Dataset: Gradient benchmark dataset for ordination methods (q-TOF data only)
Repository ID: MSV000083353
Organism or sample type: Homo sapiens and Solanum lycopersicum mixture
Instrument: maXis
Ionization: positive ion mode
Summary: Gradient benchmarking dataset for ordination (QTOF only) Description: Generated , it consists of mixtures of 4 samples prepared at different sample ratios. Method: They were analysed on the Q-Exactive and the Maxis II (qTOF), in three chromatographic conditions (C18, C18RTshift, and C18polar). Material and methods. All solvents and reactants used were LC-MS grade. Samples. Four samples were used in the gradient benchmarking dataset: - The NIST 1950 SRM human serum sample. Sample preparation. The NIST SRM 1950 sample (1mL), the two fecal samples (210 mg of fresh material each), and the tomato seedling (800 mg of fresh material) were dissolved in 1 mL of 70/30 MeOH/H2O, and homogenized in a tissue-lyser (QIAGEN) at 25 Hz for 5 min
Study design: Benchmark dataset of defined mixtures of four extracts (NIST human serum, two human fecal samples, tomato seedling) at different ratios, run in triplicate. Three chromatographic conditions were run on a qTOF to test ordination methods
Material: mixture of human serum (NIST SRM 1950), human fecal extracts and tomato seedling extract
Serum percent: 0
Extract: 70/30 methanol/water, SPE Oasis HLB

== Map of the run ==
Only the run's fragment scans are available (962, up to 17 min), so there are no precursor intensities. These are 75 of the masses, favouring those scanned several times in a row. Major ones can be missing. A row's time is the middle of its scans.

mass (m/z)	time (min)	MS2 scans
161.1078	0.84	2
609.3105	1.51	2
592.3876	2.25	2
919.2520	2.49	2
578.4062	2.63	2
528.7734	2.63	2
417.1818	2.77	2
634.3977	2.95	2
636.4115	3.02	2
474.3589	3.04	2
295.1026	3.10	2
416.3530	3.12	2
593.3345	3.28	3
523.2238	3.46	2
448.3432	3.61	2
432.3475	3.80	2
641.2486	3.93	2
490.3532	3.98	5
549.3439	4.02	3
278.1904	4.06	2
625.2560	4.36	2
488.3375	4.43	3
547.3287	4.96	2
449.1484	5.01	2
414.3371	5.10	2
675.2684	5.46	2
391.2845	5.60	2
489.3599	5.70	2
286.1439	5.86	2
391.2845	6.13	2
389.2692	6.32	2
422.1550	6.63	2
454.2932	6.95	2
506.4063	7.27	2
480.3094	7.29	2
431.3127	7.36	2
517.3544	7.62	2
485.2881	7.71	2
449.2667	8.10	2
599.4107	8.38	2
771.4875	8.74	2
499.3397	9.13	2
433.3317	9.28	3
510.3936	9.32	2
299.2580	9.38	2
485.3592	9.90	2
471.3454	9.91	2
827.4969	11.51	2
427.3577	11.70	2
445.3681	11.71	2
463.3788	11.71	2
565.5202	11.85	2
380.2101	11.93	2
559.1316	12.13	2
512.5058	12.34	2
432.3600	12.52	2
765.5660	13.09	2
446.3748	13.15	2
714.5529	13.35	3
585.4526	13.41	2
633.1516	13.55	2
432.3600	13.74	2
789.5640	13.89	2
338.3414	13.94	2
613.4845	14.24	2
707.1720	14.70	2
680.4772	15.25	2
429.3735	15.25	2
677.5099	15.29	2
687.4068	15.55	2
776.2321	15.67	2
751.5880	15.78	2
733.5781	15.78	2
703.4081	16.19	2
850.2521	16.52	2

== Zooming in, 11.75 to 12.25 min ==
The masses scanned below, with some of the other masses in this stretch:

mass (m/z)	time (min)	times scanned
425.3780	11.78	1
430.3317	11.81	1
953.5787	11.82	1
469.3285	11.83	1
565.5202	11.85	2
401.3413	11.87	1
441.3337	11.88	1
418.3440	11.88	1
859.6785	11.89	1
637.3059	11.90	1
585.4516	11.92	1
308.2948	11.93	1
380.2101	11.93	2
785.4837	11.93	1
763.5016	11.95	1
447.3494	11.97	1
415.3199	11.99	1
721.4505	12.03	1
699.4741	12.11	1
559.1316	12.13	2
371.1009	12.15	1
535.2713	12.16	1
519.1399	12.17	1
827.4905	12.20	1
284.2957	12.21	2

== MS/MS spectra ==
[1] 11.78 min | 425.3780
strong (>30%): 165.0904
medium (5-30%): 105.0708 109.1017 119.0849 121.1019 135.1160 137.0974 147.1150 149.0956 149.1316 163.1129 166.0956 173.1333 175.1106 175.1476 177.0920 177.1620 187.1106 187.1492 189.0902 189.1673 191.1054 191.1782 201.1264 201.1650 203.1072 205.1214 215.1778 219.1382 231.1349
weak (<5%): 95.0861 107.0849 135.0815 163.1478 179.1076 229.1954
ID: Ion formula C30H49O+; adduct and structure open. This ion alone may not settle the call. Some main peaks are unassigned, so the spectrum may be mixed.

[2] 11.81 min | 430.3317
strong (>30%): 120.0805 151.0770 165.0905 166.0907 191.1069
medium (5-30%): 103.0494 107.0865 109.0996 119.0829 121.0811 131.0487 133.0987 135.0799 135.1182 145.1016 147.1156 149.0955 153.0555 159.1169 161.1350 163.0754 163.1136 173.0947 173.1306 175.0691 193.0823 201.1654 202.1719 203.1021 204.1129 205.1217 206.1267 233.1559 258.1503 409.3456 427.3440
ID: Likely the lipid FA 18:1 amide of phenylalanine (C27H43NO3, [M+H]+). (p = 0.75).
Peak assignments:
- 120.0805 = C8H10N+
- 131.0487 = C9H7O+
- 135.0799 = C9H11O+
- 145.1016 = C11H13+
- 147.1156 = C11H15+
- 149.0955 = C10H13O+
- 159.1169 = C12H15+
- 163.0754 = C10H11O2+
- 165.0905 = C10H13O2+
- 191.1069 = C12H15O2+
- 205.1217 = C13H17O2+

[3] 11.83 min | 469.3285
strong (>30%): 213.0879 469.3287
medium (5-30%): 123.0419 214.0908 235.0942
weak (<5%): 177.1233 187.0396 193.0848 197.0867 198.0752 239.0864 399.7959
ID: Best ion formula, uncertain: C28H46NaO4+. This ion alone may not settle the call. (p = 0.89).
Peak assignments:
- 123.0419 = C5H8NaO2+
- 213.0879 = C12H14NaO2+
- 235.0942 = C11H16NaO4+
- 469.3287 = precursor

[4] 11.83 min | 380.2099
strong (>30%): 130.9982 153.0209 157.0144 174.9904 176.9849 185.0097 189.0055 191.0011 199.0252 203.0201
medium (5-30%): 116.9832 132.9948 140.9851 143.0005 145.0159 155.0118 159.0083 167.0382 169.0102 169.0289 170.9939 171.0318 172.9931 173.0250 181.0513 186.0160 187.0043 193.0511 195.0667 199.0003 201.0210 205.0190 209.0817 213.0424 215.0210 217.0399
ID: Reads as metal adduct ion. (p = 0.60)

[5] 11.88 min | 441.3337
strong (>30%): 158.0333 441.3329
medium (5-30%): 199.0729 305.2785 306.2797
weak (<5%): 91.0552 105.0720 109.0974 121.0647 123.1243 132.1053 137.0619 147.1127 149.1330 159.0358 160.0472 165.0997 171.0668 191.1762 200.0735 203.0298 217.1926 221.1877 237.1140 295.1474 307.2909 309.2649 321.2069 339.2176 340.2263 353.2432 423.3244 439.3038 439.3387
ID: Best ion formula, uncertain: C27H46NaO3+. This scan alone may not settle the call. (p = 0.74).
Peak assignments:
- 149.1330 = C11H17+
- 158.0333 = C8H7NaO2+•
- 199.0729 = C11H12NaO2+
- 441.3329 = precursor

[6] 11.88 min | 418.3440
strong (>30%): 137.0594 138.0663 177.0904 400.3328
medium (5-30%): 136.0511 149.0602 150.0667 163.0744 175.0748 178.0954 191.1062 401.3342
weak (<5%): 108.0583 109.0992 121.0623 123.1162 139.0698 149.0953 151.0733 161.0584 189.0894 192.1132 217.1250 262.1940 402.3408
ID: Formula only (level 4): C25H43N3O2, [M+H]+.
Peak assignments:
- 136.0511 = C6H6N3O+
- 137.0594 = C8H9O2+
- 138.0663 = C6H8N3O+
- 149.0602 = C9H9O2+
- 150.0667 = C7H8N3O+
- 163.0744 = C10H11O2+
- 175.0748 = C11H11O2+
- 177.0904 = C11H13O2+
- 191.1062 = C12H15O2+
- 192.1132 = C10H14N3O+
- 400.3328 = C25H42N3O+ (H2O lost)

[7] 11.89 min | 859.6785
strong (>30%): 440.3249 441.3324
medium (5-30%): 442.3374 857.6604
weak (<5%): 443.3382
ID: Best ion formula, uncertain: C54H92NaO6+. (p = 0.88). Likely class: Steroids and steroid derivatives.
Peak assignments:
- 440.3249 = C27H45NaO3+•
- 441.3324 = C27H46NaO3+

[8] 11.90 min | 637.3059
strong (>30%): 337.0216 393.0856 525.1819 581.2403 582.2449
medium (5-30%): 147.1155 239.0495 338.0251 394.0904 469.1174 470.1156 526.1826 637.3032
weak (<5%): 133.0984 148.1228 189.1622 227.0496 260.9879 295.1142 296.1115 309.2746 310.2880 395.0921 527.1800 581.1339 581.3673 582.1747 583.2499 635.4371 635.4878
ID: Best ion formula, uncertain: C33H51O8P2+. (p = 0.58).
Peak assignments:
- 337.0216 = C11H15O8P2+
- 393.0856 = C15H23O8P2+
- 469.1174 = C21H27O8P2+ (C12H24 lost)
- 525.1819 = C25H35O8P2+ (C8H16 lost)
- 581.2403 = C29H43O8P2+ (C4H8 lost)
- 637.3032 = precursor
Possible structures for C33H50O8P2 [M+H]+ (probability):
- CC(C)(C)c1ccc(OP2(=O)OCC3(CO2)COP(=O)(Oc2ccc(C(C)(C)C)cc2C(C)(C)C)OC3)c(C(C)(C)C)c1: 47%
- none of these: 53%

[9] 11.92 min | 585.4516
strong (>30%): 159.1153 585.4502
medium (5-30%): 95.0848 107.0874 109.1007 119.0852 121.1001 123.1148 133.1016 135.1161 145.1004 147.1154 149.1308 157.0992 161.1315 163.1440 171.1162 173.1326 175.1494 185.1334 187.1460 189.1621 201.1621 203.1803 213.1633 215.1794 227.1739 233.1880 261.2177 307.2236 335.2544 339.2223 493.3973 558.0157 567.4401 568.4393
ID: Ion formula C37H61O5+; adduct and structure open.

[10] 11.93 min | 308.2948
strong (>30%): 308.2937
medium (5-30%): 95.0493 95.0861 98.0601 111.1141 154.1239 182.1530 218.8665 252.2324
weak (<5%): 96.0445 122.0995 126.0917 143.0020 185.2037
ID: Likely the lipid FA 16:2 amide of isobutylamine (C20H37NO, [M+H]+). (p = 0.71).
Peak assignments:
- 95.0493 = C6H7O+
- 95.0861 = C7H11+
- 96.0445 = C5H6NO+
- 98.0601 = C5H8NO+
- 126.0917 = C7H12NO+ (C13H26 lost)
- 182.1530 = C11H20NO+ (C9H18 lost)
- 252.2324 = C16H30NO+ (C4H8 lost)
- 308.2937 = precursor

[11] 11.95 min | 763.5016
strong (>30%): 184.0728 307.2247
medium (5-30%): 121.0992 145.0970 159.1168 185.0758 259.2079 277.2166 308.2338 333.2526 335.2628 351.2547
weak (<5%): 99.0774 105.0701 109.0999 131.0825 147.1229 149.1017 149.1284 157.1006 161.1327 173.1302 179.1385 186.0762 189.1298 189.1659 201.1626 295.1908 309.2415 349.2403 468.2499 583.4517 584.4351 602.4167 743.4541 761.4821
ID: By mass alone: 159.1168 C12H15+, 145.0970 C6H13N2O2+.

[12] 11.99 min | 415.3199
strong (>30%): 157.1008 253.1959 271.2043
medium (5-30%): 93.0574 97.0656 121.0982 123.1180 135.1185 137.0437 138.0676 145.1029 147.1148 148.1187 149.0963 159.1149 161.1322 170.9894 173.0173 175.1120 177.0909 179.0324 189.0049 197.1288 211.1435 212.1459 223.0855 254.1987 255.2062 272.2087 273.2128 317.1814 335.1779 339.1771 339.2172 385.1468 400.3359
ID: Ion C27H43O3+, likely [M+H]+ of C27H42O3; structure open. (p = 0.78).
Peak assignments:
- 97.0656 = C6H9O+
- 138.0676 = C8H10O2+•
- 149.0963 = C10H13O+
- 157.1008 = C12H13+
- 161.1322 = C12H17+
- 175.1120 = C12H15O+
- 177.0909 = C11H13O2+
- 253.1959 = C19H25+ (C8H18O3 lost)
- 271.2043 = C19H27O+ (C8H16O2 lost)
Possible structures for C27H42O3 [M+H]+ (probability):
- Pseudodiosgenin, CC1=C(CCC(C)CO)OC2CC3C4CC=C5CC(O)CCC5(C)C4CCC3(C)C12: 10%
- 3beta-HYDROXYISOALLOSPIROST-9(11)-ENE, CC1CCC2(OC1)OC1CC3C4CCC5CC(O)CCC5(C)C4=CCC3(C)C1C2C: 5%
- diosgenin, CC1CCC2(OC1)OC1CC3C4CC=C5CC(O)CCC5(C)C4CCC3(C)C1C2C: 5%
- none of these: 80%

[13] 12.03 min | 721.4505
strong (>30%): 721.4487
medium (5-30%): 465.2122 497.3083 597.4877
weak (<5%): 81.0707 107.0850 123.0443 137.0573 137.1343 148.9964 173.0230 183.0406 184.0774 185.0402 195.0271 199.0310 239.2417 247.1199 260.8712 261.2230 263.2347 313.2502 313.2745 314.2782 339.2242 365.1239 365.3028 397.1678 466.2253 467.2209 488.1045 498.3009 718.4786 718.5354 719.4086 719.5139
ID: By mass alone: 123.0443 C7H7O2+, 107.0850 C8H11+.

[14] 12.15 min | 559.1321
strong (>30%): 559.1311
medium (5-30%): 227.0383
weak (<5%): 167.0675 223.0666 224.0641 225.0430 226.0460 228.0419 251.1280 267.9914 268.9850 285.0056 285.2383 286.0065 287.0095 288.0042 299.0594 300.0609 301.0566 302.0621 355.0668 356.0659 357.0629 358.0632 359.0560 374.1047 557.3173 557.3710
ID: Reads as siloxane background ion. This scan alone may not settle the call. (p = 0.93)

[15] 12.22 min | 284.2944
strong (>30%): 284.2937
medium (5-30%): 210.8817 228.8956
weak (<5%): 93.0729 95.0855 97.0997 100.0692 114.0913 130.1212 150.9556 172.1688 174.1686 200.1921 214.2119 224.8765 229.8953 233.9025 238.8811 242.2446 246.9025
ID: Ion formula C18H38NO+; adduct and structure open. This scan alone may not settle the call.

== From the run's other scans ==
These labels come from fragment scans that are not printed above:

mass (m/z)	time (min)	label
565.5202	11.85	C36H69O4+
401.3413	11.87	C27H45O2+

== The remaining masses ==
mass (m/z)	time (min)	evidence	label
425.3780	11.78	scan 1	probably C30H49O+ (the spectrum may be mixed)
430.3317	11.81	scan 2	likely FA 18:1 amide of phenylalanine, C27H43NO3 [M+H]+
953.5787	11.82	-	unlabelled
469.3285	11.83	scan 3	tentatively C28H46NaO4+
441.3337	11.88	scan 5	tentatively C27H46NaO3+
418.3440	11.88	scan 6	probably C25H43N3O2 [M+H]+
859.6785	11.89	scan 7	tentatively C54H92NaO6+
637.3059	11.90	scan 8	tentatively C33H51O8P2+
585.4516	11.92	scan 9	probably C37H61O5+
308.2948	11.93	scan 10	likely FA 16:2 amide of isobutylamine, C20H37NO [M+H]+
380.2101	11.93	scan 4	probably a metal adduct ion
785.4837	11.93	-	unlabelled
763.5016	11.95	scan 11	unlabelled
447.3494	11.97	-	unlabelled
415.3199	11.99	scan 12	probably C27H42O3 [M+H]+
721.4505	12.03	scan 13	unlabelled
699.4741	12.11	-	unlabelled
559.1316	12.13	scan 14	probably a siloxane background ion
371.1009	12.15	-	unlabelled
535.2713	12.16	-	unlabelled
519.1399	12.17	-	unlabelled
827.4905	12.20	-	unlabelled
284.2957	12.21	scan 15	probably C18H38NO+